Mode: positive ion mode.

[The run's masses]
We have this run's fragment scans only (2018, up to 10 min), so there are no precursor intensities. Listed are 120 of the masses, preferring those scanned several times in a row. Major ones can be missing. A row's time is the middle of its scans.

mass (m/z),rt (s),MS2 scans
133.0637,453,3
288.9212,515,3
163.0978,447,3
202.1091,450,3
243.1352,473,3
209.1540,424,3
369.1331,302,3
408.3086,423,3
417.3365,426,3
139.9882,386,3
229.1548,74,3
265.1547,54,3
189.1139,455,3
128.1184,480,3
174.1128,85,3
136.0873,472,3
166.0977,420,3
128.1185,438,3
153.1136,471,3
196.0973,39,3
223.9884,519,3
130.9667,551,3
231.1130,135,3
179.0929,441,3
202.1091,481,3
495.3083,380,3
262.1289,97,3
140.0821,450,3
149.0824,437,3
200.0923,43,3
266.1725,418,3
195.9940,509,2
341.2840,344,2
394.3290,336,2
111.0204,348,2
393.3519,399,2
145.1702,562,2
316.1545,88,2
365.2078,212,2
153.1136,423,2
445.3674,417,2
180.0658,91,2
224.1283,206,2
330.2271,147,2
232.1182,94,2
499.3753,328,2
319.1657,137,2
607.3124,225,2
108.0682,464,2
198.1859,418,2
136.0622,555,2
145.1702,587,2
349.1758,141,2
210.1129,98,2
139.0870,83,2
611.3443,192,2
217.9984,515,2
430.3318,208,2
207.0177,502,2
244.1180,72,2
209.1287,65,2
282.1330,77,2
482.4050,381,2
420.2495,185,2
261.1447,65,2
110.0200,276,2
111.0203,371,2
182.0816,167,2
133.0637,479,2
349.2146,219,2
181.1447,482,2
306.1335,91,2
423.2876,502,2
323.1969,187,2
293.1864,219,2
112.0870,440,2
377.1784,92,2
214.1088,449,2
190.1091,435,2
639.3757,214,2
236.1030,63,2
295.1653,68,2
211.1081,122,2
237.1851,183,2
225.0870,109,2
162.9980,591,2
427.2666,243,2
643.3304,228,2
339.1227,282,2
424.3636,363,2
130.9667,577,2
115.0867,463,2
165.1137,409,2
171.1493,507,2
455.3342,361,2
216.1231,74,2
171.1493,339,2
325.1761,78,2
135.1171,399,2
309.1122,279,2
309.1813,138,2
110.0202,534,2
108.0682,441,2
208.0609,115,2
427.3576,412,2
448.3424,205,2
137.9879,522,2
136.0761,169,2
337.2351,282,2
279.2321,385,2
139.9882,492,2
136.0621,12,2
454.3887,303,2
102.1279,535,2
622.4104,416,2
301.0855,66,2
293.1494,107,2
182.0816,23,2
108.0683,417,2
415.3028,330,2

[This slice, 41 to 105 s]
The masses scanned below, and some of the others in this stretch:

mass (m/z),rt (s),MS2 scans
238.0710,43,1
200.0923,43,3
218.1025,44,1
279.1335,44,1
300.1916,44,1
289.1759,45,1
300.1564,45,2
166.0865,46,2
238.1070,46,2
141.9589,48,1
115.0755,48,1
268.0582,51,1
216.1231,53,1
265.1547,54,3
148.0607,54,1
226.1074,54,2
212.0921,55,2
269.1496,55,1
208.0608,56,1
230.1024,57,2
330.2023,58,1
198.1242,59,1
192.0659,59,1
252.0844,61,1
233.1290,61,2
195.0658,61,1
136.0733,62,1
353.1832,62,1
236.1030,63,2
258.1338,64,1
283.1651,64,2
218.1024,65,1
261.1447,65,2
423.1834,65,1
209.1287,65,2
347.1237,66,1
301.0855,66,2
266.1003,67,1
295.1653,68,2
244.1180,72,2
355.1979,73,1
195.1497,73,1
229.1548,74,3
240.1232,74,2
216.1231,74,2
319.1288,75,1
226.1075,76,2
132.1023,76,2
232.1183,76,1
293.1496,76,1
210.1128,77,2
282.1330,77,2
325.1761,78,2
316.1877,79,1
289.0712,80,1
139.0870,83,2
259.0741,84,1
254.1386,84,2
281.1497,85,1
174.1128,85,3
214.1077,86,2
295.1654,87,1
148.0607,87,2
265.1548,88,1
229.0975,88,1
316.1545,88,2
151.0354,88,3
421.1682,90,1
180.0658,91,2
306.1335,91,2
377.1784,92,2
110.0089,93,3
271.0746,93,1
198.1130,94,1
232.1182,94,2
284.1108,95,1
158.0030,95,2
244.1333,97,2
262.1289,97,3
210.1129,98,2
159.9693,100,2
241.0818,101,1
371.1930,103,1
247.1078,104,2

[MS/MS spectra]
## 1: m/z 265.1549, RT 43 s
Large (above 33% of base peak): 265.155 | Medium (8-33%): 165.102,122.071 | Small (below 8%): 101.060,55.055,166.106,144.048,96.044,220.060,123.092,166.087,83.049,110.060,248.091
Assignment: Composition C14H21N2O3+; not identified further. Confidence 0.99.
Annotated peaks:
265.155 = precursor
166.087 = C9H12NO2+
165.102 = C9H13N2O+
123.092 = C7H11N2+
110.060 = C6H8NO+
101.060 = C5H9O2+
96.044 = C5H6NO+
83.049 = C5H7O+
55.055 = C4H7+

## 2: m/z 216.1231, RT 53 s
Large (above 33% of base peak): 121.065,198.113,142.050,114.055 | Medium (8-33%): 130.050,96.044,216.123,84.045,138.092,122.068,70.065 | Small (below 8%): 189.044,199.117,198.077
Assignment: C10H18NO4+; most likely C10H17NO4 as [M+H]+. No structure assigned. Confidence 0.98.
Chance of each structure for C10H17NO4 [M+H]+:
CC(C)(O)CCN1C(=O)CCC1C(=O)O, p=42%
none of these, p=58%
Annotated peaks:
216.123 = precursor
198.113 = C10H16NO3+
142.050 = C6H8NO3+
138.092 = C8H12NO+
130.050 = C5H8NO3+
121.065 = C8H9O+
114.055 = C5H8NO2+
96.044 = C5H6NO+
84.045 = C4H6NO+
70.065 = C4H8N+

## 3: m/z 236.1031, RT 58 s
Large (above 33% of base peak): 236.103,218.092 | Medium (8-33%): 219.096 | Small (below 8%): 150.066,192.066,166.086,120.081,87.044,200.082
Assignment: C11H14N3O3+; most likely C11H13N3O3 as [M+H]+. No structure assigned. Confidence 0.98.
Chance of each structure for C11H13N3O3 [M+H]+:
4-[(2-oxo-1,3-dihydrobenzimidazol-5-yl)amino]butanoic acid, O=C(O)CCCNc1ccc2[nH]c(=O)[nH]c2c1, p=49%
none of these, p=51%
Annotated peaks:
236.103 = precursor
218.092 = C11H12N3O2+
192.066 = C10H10NO3+
166.086 = C9H12NO2+
150.066 = C7H8N3O+
120.081 = C8H10N+
87.044 = C4H7O2+

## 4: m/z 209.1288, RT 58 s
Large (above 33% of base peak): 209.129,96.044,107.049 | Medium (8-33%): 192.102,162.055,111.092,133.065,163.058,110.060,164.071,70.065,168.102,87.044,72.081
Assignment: Composition C11H17N2O2+; not identified further. Confidence 0.93.
Annotated peaks:
209.129 = precursor
192.102 = C11H14NO2+
168.102 = C9H14NO2+
164.071 = C9H10NO2+
133.065 = C9H9O+
111.092 = C6H11N2+
110.060 = C6H8NO+
107.049 = C7H7O+
96.044 = C5H6NO+
87.044 = C4H7O2+
72.081 = C4H10N+
70.065 = C4H8N+

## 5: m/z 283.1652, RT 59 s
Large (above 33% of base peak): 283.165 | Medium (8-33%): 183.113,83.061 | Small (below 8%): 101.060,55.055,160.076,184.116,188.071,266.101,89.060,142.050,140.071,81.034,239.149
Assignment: Tentative composition C14H23N2O4+. Confidence 0.62.
Chance of each structure for C14H23N2O4 [M]+:
Cc1n(CCCCC(=O)O)cc[n+]1CCCCC(=O)O (in silico), p=16%
none of these, p=84%
Annotated peaks:
283.165 = precursor
188.071 = C11H10NO2+
183.113 = C9H15N2O2+
142.050 = C6H8NO3+
140.071 = C7H10NO2+
101.060 = C5H9O2+
83.061 = C4H7N2+
81.034 = C5H5O+
55.055 = C4H7+

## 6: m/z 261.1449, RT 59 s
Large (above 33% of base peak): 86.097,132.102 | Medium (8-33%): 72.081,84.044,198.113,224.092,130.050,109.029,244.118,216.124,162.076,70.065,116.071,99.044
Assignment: C11H21N2O5+; most likely C11H20N2O5 as [M+H]+. No structure assigned. Confidence 0.95. Class: Carboxylic acids and derivatives.
Chance of each structure for C11H20N2O5 [M+H]+:
gamma-Glutamylleucine, CC(C)CC(NC(=O)CCC(N)C(=O)O)C(=O)O, p=22%
gamma-Glu-Ile, CCC(C)C(NC(=O)CCC(N)C(=O)O)C(=O)O, p=19%
none of these, p=59%
Annotated peaks:
244.118 = C11H18NO5+
216.124 = C10H18NO4+
198.113 = C10H16NO3+
162.076 = C6H12NO4+
132.102 = C6H14NO2+
130.050 = C5H8NO3+
116.071 = C5H10NO2+
109.029 = C6H5O2+
99.044 = C5H7O2+
86.097 = C5H12N+
84.044 = C4H6NO+
72.081 = C4H10N+
70.065 = C4H8N+

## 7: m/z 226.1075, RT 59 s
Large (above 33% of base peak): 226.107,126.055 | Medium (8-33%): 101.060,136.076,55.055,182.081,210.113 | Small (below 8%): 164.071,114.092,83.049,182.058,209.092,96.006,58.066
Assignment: C11H16NO4+; most likely C11H15NO4 as [M+H]+. No structure assigned. Confidence 0.81.
Chance of each structure for C11H15NO4 [M+H]+:
5-(3-hydroxy-2-methyl-4-oxo-1-pyridinyl)pentanoic acid, Cc1c(O)c(=O)ccn1CCCCC(=O)O, p=11%
none of these, p=89%
Annotated peaks:
226.107 = precursor
182.081 = C9H12NO3+
164.071 = C9H10NO2+
136.076 = C8H10NO+
126.055 = C6H8NO2+
114.092 = C6H12NO+
101.060 = C5H9O2+
83.049 = C5H7O+
58.066 = C3H8N+
55.055 = C4H7+

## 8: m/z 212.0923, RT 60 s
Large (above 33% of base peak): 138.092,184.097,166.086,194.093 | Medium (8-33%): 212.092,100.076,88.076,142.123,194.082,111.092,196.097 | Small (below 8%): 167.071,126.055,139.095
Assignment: Composition C10H14NO4+; not identified further. Confidence 1.00. Class: Carboxylic acids and derivatives.
Chance of each structure for C10H15NO5 [M+H-H2O]+:
2-(2-oxopiperidin-1-yl)pentanedioic acid, O=C(O)CCC(C(=O)O)N1CCCCC1=O, p=12%
O=C(O)CCCCN1C(=O)CCC1C(=O)O (in silico), p=5%
none of these, p=83%
Annotated peaks:
212.092 = precursor
194.082 = C10H12NO3+
184.097 = C9H14NO3+
167.071 = C9H11O3+
166.086 = C9H12NO2+
138.092 = C8H12NO+
126.055 = C6H8NO2+
100.076 = C5H10NO+
88.076 = C4H10NO+

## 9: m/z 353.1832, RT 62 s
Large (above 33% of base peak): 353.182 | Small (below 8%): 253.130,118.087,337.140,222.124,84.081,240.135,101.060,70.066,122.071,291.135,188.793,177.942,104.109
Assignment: Small ions: 122.071 C6H8N3+, 118.087 C5H12NO2+, 101.060 C5H9O2+, 84.081 C5H10N+, 70.066 C4H8N+. Formula: undetermined. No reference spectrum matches.

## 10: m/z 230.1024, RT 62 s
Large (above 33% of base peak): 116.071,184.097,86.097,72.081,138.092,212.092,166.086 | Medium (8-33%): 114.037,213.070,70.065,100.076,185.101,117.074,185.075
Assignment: Composition C10H16NO5+; not identified further. Confidence 1.00.
Annotated peaks:
212.092 = C10H14NO4+
184.097 = C9H14NO3+
166.086 = C9H12NO2+
138.092 = C8H12NO+
116.071 = C5H10NO2+
100.076 = C5H10NO+
86.097 = C5H12N+
72.081 = C4H10N+
70.065 = C4H8N+

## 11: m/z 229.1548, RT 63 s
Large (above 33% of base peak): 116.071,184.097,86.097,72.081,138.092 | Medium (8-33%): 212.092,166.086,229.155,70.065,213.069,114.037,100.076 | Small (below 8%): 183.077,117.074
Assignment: C11H21N2O3+; most likely C11H20N2O3 as [M+H]+. No structure assigned. Confidence 0.98. Class: Carboxylic acids and derivatives.
Chance of each structure for C11H20N2O3 [M+H]+:
H-Ile-Pro-OH, CCC(C)C(N)C(=O)N1CCCC1C(=O)O, p=9%
Leucylproline, CC(C)CC(N)C(=O)N1CCCC1C(=O)O, p=7%
1-[(2S)-2-aminohexanoyl]pyrrolidine-2-carboxylic acid, CCCCC(N)C(=O)N1CCCC1C(=O)O, p=4%
none of these, p=80%
Annotated peaks:
229.155 = precursor
184.097 = C9H14NO3+
166.086 = C9H12NO2+
138.092 = C8H12NO+
116.071 = C5H10NO2+
100.076 = C5H10NO+
86.097 = C5H12N+
72.081 = C4H10N+
70.065 = C4H8N+

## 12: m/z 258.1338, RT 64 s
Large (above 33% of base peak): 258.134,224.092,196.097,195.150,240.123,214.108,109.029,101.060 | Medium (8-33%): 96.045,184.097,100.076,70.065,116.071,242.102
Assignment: C12H20NO5+; most likely C12H19NO5 as [M+H]+. No structure assigned. Confidence 0.90.
Annotated peaks:
258.134 = precursor
242.102 = C11H16NO5+
240.123 = C12H18NO4+
224.092 = C11H14NO4+
214.108 = C10H16NO4+
196.097 = C10H14NO3+
184.097 = C9H14NO3+
116.071 = C5H10NO2+
109.029 = C6H5O2+
101.060 = C5H9O2+
100.076 = C5H10NO+
96.045 = C5H6NO+
70.065 = C4H8N+

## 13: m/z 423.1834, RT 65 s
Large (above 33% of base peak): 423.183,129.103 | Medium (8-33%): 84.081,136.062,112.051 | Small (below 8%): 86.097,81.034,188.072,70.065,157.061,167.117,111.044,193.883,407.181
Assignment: Small ions: 157.061 C6H9N2O3+, 136.062 C5H6N5+, 129.103 C6H13N2O+, 112.051 C4H6N3O+, 111.044 C6H7O2+, 86.097 C5H12N+, 84.081 C5H10N+, 81.034 C5H5O+, 70.065 C4H8N+. Formula: undetermined. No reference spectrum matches.

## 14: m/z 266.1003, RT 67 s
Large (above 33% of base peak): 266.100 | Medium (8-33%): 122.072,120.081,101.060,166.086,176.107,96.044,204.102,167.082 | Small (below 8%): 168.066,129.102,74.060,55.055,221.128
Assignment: Tentative composition C11H17NNaO5+. Another ion of the same compound would help confirm this. Confidence 0.82.
Annotated peaks:
266.100 = precursor
168.066 = C8H10NO3+
166.086 = C9H12NO2+
120.081 = C8H10N+
101.060 = C5H9O2+
96.044 = C5H6NO+
74.060 = C3H8NO+
55.055 = C4H7+

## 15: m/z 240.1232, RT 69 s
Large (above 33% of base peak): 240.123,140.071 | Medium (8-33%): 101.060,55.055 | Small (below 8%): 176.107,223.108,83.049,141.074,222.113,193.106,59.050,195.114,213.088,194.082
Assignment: Composition C12H18NO4+; not identified further. Confidence 0.93.
Annotated peaks:
240.123 = precursor
222.113 = C12H16NO3+
176.107 = C11H14NO+
140.071 = C7H10NO2+
101.060 = C5H9O2+
83.049 = C5H7O+
55.055 = C4H7+

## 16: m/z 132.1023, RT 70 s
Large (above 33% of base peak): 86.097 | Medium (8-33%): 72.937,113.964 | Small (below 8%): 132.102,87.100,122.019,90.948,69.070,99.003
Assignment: C6H14NO2+; most likely C6H13NO2 as [M+H]+. No structure assigned. Confidence 0.99.
Chance of each structure for C6H13NO2 [M+H]+:
Leucine, CC(C)CC(N)C(=O)O, p=29%
Isoleucine, CCC(C)C(N)C(=O)O, p=12%
Norleucine, CCCCC(N)C(=O)O, p=5%
none of these, p=54%
Annotated peaks:
132.102 = precursor
86.097 = C5H12N+
69.070 = C5H9+

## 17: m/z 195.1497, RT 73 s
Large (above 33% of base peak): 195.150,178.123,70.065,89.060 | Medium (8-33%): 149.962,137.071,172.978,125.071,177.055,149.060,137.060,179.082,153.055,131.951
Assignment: Tentative composition C11H19N2O+. Another ion of the same compound would help confirm this. Confidence 0.50.
Annotated peaks:
195.150 = precursor
178.123 = C11H16NO+
137.071 = C7H9N2O+
125.071 = C6H9N2O+
70.065 = C4H8N+

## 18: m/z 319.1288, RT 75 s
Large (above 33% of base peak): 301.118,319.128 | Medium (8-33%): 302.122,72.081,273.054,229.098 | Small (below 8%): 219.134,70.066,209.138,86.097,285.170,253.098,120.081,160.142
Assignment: Tentative composition C16H19N2O5+. Confidence 0.81.
Annotated peaks:
319.128 = precursor
301.118 = C16H17N2O4+
253.098 = C15H13N2O2+
229.098 = C13H13N2O2+
120.081 = C8H10N+
86.097 = C5H12N+
72.081 = C4H10N+
70.066 = C4H8N+

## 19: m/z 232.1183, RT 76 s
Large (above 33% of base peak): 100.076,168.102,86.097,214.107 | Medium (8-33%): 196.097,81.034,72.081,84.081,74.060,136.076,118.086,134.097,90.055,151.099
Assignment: C10H18NO5+; most likely C10H17NO5 as [M+H]+. No structure assigned. Confidence 0.91.
Chance of each structure for C10H17NO5 [M+H]+:
CC(CC(=O)O)C(=O)NC(C(=O)O)C(C)C (in silico), p=13%
CC(CC(=O)NC(C(=O)O)C(C)C)C(=O)O (in silico), p=5%
none of these, p=82%
Annotated peaks:
214.107 = C10H16NO4+
196.097 = C10H14NO3+
168.102 = C9H14NO2+
151.099 = C9H13NO+•
136.076 = C8H10NO+
134.097 = C9H12N+
118.086 = C5H12NO2+
100.076 = C5H10NO+
90.055 = C3H8NO2+
86.097 = C5H12N+
84.081 = C5H10N+
81.034 = C5H5O+
74.060 = C3H8NO+
72.081 = C4H10N+

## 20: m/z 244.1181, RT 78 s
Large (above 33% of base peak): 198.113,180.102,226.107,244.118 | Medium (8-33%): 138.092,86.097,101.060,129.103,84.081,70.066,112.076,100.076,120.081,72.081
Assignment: Composition C11H18NO5+; not identified further. Confidence 0.99.
Annotated peaks:
244.118 = precursor
226.107 = C11H16NO4+
198.113 = C10H16NO3+
180.102 = C10H14NO2+
138.092 = C8H12NO+
120.081 = C8H10N+
112.076 = C6H10NO+
101.060 = C5H9O2+
100.076 = C5H10NO+
86.097 = C5H12N+
84.081 = C5H10N+
72.081 = C4H10N+
70.066 = C4H8N+

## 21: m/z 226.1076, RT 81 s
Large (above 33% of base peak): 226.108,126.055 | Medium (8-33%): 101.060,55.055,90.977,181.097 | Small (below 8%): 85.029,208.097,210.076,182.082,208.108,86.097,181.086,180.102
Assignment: Composition C11H16NO4+; not identified further. Confidence 1.00.
Annotated peaks:
226.108 = precursor
210.076 = C10H12NO4+
208.097 = C11H14NO3+
182.082 = C9H12NO3+
181.086 = C10H13O3+
180.102 = C10H14NO2+
126.055 = C6H8NO2+
101.060 = C5H9O2+
86.097 = C5H12N+
85.029 = C4H5O2+
55.055 = C4H7+

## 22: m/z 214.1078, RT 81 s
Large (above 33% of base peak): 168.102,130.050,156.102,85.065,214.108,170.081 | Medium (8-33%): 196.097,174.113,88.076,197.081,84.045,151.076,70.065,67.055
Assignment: C10H16NO4+; most likely C10H15NO4 as [M+H]+. No structure assigned. Confidence 0.85.
Chance of each structure for C10H15NO4 [M+H]+:
kainic acid, C=C(C)C1CNC(C(=O)O)C1CC(=O)O, p=17%
1-(3-methylbutanoyl)-5-oxopyrrolidine-2-carboxylic acid, CC(C)CC(=O)N1C(=O)CCC1C(=O)O, p=6%
none of these, p=77%
Annotated peaks:
214.108 = precursor
197.081 = C10H13O4+
196.097 = C10H14NO3+
170.081 = C8H12NO3+
168.102 = C9H14NO2+
156.102 = C8H14NO2+
151.076 = C9H11O2+
130.050 = C5H8NO3+
88.076 = C4H10NO+
85.065 = C5H9O+
84.045 = C4H6NO+
70.065 = C4H8N+
67.055 = C5H7+

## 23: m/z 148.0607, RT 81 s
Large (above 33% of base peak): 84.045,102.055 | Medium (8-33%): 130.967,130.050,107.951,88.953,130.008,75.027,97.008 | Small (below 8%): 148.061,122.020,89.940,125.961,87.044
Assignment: [M+H]+ of C5H9NO4: glutamic acid, NC(CCC(=O)O)C(=O)O. Confidence 0.92. Class: Carboxylic acids and derivatives.
Chance of each structure for C5H9NO4 [M+H]+:
glutamic acid, NC(CCC(=O)O)C(=O)O, p=92%
none of these, p=8%
Annotated peaks:
148.061 = precursor
130.050 = C5H8NO3+
102.055 = C4H8NO2+
87.044 = C4H7O2+
84.045 = C4H6NO+

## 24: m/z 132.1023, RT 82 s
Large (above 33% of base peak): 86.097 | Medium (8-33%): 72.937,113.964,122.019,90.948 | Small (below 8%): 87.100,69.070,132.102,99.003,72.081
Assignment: C6H14NO2+; most likely C6H13NO2 as [M+H]+. No structure assigned. Confidence 0.99.
Chance of each structure for C6H13NO2 [M+H]+:
Leucine, CC(C)CC(N)C(=O)O, p=29%
Isoleucine, CCC(C)C(N)C(=O)O, p=12%
Norleucine, CCCCC(N)C(=O)O, p=5%
none of these, p=54%
Annotated peaks:
132.102 = precursor
86.097 = C5H12N+
69.070 = C5H9+

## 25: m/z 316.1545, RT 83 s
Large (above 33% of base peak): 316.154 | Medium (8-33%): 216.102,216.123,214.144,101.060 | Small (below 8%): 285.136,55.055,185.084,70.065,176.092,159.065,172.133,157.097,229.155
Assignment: Composition C18H22NO4+; not identified further. Confidence 0.98.
Annotated peaks:
316.154 = precursor
285.136 = C17H19NO3+•
216.123 = C10H18NO4+
216.102 = C13H14NO2+
185.084 = C12H11NO+•
176.092 = C7H14NO4+
159.065 = C7H11O4+
101.060 = C5H9O2+
70.065 = C4H8N+
55.055 = C4H7+

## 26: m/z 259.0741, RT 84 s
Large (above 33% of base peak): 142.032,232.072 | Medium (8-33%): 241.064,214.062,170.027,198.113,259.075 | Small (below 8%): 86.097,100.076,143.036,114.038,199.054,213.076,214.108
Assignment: C10H15N2O4S+; most likely C10H14N2O4S as [M+H]+. No structure assigned. This scan alone may not settle the call. Confidence 0.73.
Annotated peaks:
259.075 = precursor
241.064 = C10H13N2O3S+
199.054 = C8H11N2O2S+
170.027 = C7H8NO2S+
142.032 = C6H8NOS+
114.038 = C5H8NS+
100.076 = C5H10NO+
86.097 = C5H12N+

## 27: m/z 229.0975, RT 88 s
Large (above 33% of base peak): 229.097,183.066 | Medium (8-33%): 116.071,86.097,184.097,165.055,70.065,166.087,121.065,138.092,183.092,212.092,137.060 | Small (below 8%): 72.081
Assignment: Tentative composition C13H13N2O2+. Another ion of the same compound would help confirm this.

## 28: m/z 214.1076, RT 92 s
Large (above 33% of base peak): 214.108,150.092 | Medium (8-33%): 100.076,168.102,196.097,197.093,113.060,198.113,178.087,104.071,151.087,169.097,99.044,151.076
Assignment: Composition C10H16NO4+; not identified further. Confidence 1.00.
Annotated peaks:
214.108 = precursor
196.097 = C10H14NO3+
178.087 = C10H12NO2+
168.102 = C9H14NO2+
151.076 = C9H11O2+
150.092 = C9H12NO+
113.060 = C6H9O2+
104.071 = C4H10NO2+
100.076 = C5H10NO+
99.044 = C5H7O2+

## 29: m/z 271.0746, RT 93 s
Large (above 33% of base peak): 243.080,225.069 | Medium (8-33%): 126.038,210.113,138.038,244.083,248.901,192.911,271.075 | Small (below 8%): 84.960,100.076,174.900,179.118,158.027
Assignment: Tentative composition C11H15N2O4S+. Confidence 0.89.
Annotated peaks:
271.075 = precursor
243.080 = C10H15N2O3S+
225.069 = C10H13N2O2S+
179.118 = C10H15N2O+
158.027 = C6H8NO2S+
138.038 = C7H8NS+
126.038 = C6H8NS+
100.076 = C5H10NO+

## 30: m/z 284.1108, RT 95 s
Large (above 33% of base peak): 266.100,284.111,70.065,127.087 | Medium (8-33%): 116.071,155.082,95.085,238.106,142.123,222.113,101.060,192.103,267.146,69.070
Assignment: Tentative composition C11H19NNaO6+. Confidence 0.59.
Annotated peaks:
284.111 = precursor
266.100 = C11H17NNaO5+
238.106 = C10H17NNaO4+
192.103 = C11H14NO2+
142.123 = C8H16NO+
116.071 = C5H10NO2+
101.060 = C5H9O2+
95.085 = C7H11+
70.065 = C4H8N+
69.070 = C5H9+

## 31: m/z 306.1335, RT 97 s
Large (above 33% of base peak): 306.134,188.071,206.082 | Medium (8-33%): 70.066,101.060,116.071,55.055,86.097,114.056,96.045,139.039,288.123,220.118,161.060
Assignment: Tentative composition C16H20NO5+. Confidence 0.64.
Annotated peaks:
306.134 = precursor
288.123 = C16H18NO4+
206.082 = C11H12NO3+
188.071 = C11H10NO2+
161.060 = C10H9O2+
139.039 = C7H7O3+
116.071 = C5H10NO2+
114.056 = C5H8NO2+
101.060 = C5H9O2+
96.045 = C5H6NO+
86.097 = C5H12N+
70.066 = C4H8N+
55.055 = C4H7+

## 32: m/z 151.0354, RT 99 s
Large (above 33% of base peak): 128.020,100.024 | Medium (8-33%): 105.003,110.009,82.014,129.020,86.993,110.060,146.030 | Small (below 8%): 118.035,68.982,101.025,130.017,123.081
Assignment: Reads as magnesium adduct ion (MgC5H7N2O2+). Confidence 0.79.

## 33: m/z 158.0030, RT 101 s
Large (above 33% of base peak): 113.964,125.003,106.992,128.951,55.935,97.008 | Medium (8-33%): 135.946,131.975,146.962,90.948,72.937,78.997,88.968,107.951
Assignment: Likely inorganic or metal-containing ion. This scan alone may not settle the call. Confidence 0.78.

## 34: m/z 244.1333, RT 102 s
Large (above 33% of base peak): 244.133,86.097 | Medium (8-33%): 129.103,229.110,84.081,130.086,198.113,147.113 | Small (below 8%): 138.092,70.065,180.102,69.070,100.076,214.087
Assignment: Tentative composition C15H18NO2+. This scan alone may not settle the call. Confidence 0.90.
Annotated peaks:
244.133 = precursor
229.110 = C14H15NO2+•
214.087 = C13H12NO2+
180.102 = C10H14NO2+
138.092 = C8H12NO+
130.086 = C6H12NO2+
100.076 = C5H10NO+
86.097 = C5H12N+
84.081 = C5H10N+
70.065 = C4H8N+
69.070 = C5H9+

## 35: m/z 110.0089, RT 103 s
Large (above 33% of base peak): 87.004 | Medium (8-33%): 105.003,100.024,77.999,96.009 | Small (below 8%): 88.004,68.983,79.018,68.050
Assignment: Reads as magnesium adduct ion (MgC3H4NO2+). Confidence 0.94.

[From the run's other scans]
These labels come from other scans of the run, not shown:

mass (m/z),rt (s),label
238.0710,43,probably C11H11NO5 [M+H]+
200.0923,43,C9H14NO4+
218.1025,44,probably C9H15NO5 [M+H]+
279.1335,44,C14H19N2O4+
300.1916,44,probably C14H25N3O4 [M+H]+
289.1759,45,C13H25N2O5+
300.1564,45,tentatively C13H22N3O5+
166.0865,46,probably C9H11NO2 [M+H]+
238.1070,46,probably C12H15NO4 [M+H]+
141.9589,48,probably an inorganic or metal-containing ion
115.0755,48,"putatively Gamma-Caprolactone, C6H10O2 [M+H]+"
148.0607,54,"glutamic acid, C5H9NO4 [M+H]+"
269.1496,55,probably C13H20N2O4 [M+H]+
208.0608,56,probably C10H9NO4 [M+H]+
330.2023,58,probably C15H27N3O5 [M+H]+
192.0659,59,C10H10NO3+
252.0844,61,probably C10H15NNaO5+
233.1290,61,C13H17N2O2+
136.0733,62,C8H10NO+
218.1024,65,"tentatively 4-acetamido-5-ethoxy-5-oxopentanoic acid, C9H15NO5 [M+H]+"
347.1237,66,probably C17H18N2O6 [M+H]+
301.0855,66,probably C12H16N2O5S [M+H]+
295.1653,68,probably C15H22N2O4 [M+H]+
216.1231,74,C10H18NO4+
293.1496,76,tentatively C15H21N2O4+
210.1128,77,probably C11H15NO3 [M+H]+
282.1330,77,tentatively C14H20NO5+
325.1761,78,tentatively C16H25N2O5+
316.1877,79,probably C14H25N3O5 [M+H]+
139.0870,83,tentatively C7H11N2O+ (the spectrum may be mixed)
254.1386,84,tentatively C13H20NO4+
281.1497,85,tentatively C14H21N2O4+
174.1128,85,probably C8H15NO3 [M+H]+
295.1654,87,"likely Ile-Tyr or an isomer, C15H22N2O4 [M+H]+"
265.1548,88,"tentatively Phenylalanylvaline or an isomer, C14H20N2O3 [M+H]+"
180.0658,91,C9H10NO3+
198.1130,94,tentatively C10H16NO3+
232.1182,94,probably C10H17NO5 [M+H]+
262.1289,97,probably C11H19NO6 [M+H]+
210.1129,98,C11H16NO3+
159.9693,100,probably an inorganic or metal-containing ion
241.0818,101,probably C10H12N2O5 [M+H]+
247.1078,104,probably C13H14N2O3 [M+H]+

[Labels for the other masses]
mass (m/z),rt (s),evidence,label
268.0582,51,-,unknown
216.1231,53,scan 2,probably C10H17NO4 [M+H]+
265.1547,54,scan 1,C14H21N2O3+
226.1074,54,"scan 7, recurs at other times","probably C11H15NO4 [M+H]+ (perhaps background, or a peak's tail)"
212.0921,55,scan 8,C10H14NO4+
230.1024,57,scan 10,C10H16NO5+
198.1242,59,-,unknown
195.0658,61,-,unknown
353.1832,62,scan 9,unknown
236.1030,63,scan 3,probably C11H13N3O3 [M+H]+
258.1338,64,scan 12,probably C12H19NO5 [M+H]+
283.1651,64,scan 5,tentatively C14H23N2O4+
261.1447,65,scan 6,probably C11H20N2O5 [M+H]+
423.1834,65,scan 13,unknown
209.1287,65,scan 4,C11H17N2O2+
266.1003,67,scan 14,tentatively C11H17NNaO5+
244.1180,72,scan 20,C11H18NO5+
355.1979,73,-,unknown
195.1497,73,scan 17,tentatively C11H19N2O+
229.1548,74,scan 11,probably C11H20N2O3 [M+H]+
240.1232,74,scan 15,C12H18NO4+
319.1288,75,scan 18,tentatively C16H19N2O5+
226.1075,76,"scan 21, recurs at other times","C11H16NO4+ (perhaps background, or a peak's tail)"
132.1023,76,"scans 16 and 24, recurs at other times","probably C6H13NO2 [M+H]+ (perhaps background, or a peak's tail)"
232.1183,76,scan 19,probably C10H17NO5 [M+H]+
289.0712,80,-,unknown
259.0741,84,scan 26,probably C10H14N2O4S [M+H]+
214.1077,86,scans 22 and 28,probably C10H15NO4 [M+H]+
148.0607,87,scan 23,"glutamic acid, C5H9NO4 [M+H]+"
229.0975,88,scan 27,tentatively C13H13N2O2+
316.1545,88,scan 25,C18H22NO4+
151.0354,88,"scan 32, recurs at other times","probably a magnesium adduct ion (perhaps background, or a peak's tail)"
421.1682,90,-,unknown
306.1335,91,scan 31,tentatively C16H20NO5+
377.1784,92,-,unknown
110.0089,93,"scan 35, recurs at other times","probably a magnesium adduct ion (perhaps background, or a peak's tail)"
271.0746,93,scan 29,tentatively C11H15N2O4S+
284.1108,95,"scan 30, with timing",probably [M+Na]+ of the molecule that gives 262.1289 (C11H19NO6)
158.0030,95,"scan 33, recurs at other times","probably an inorganic or metal-containing ion (perhaps background, or a peak's tail)"
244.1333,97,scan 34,tentatively C15H18NO2+
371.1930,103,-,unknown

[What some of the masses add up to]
- At 97 s, 2 masses probably come from one molecule, C11H19NO6: 262.1289 [M+H]+ and 284.1108 [M+Na]+.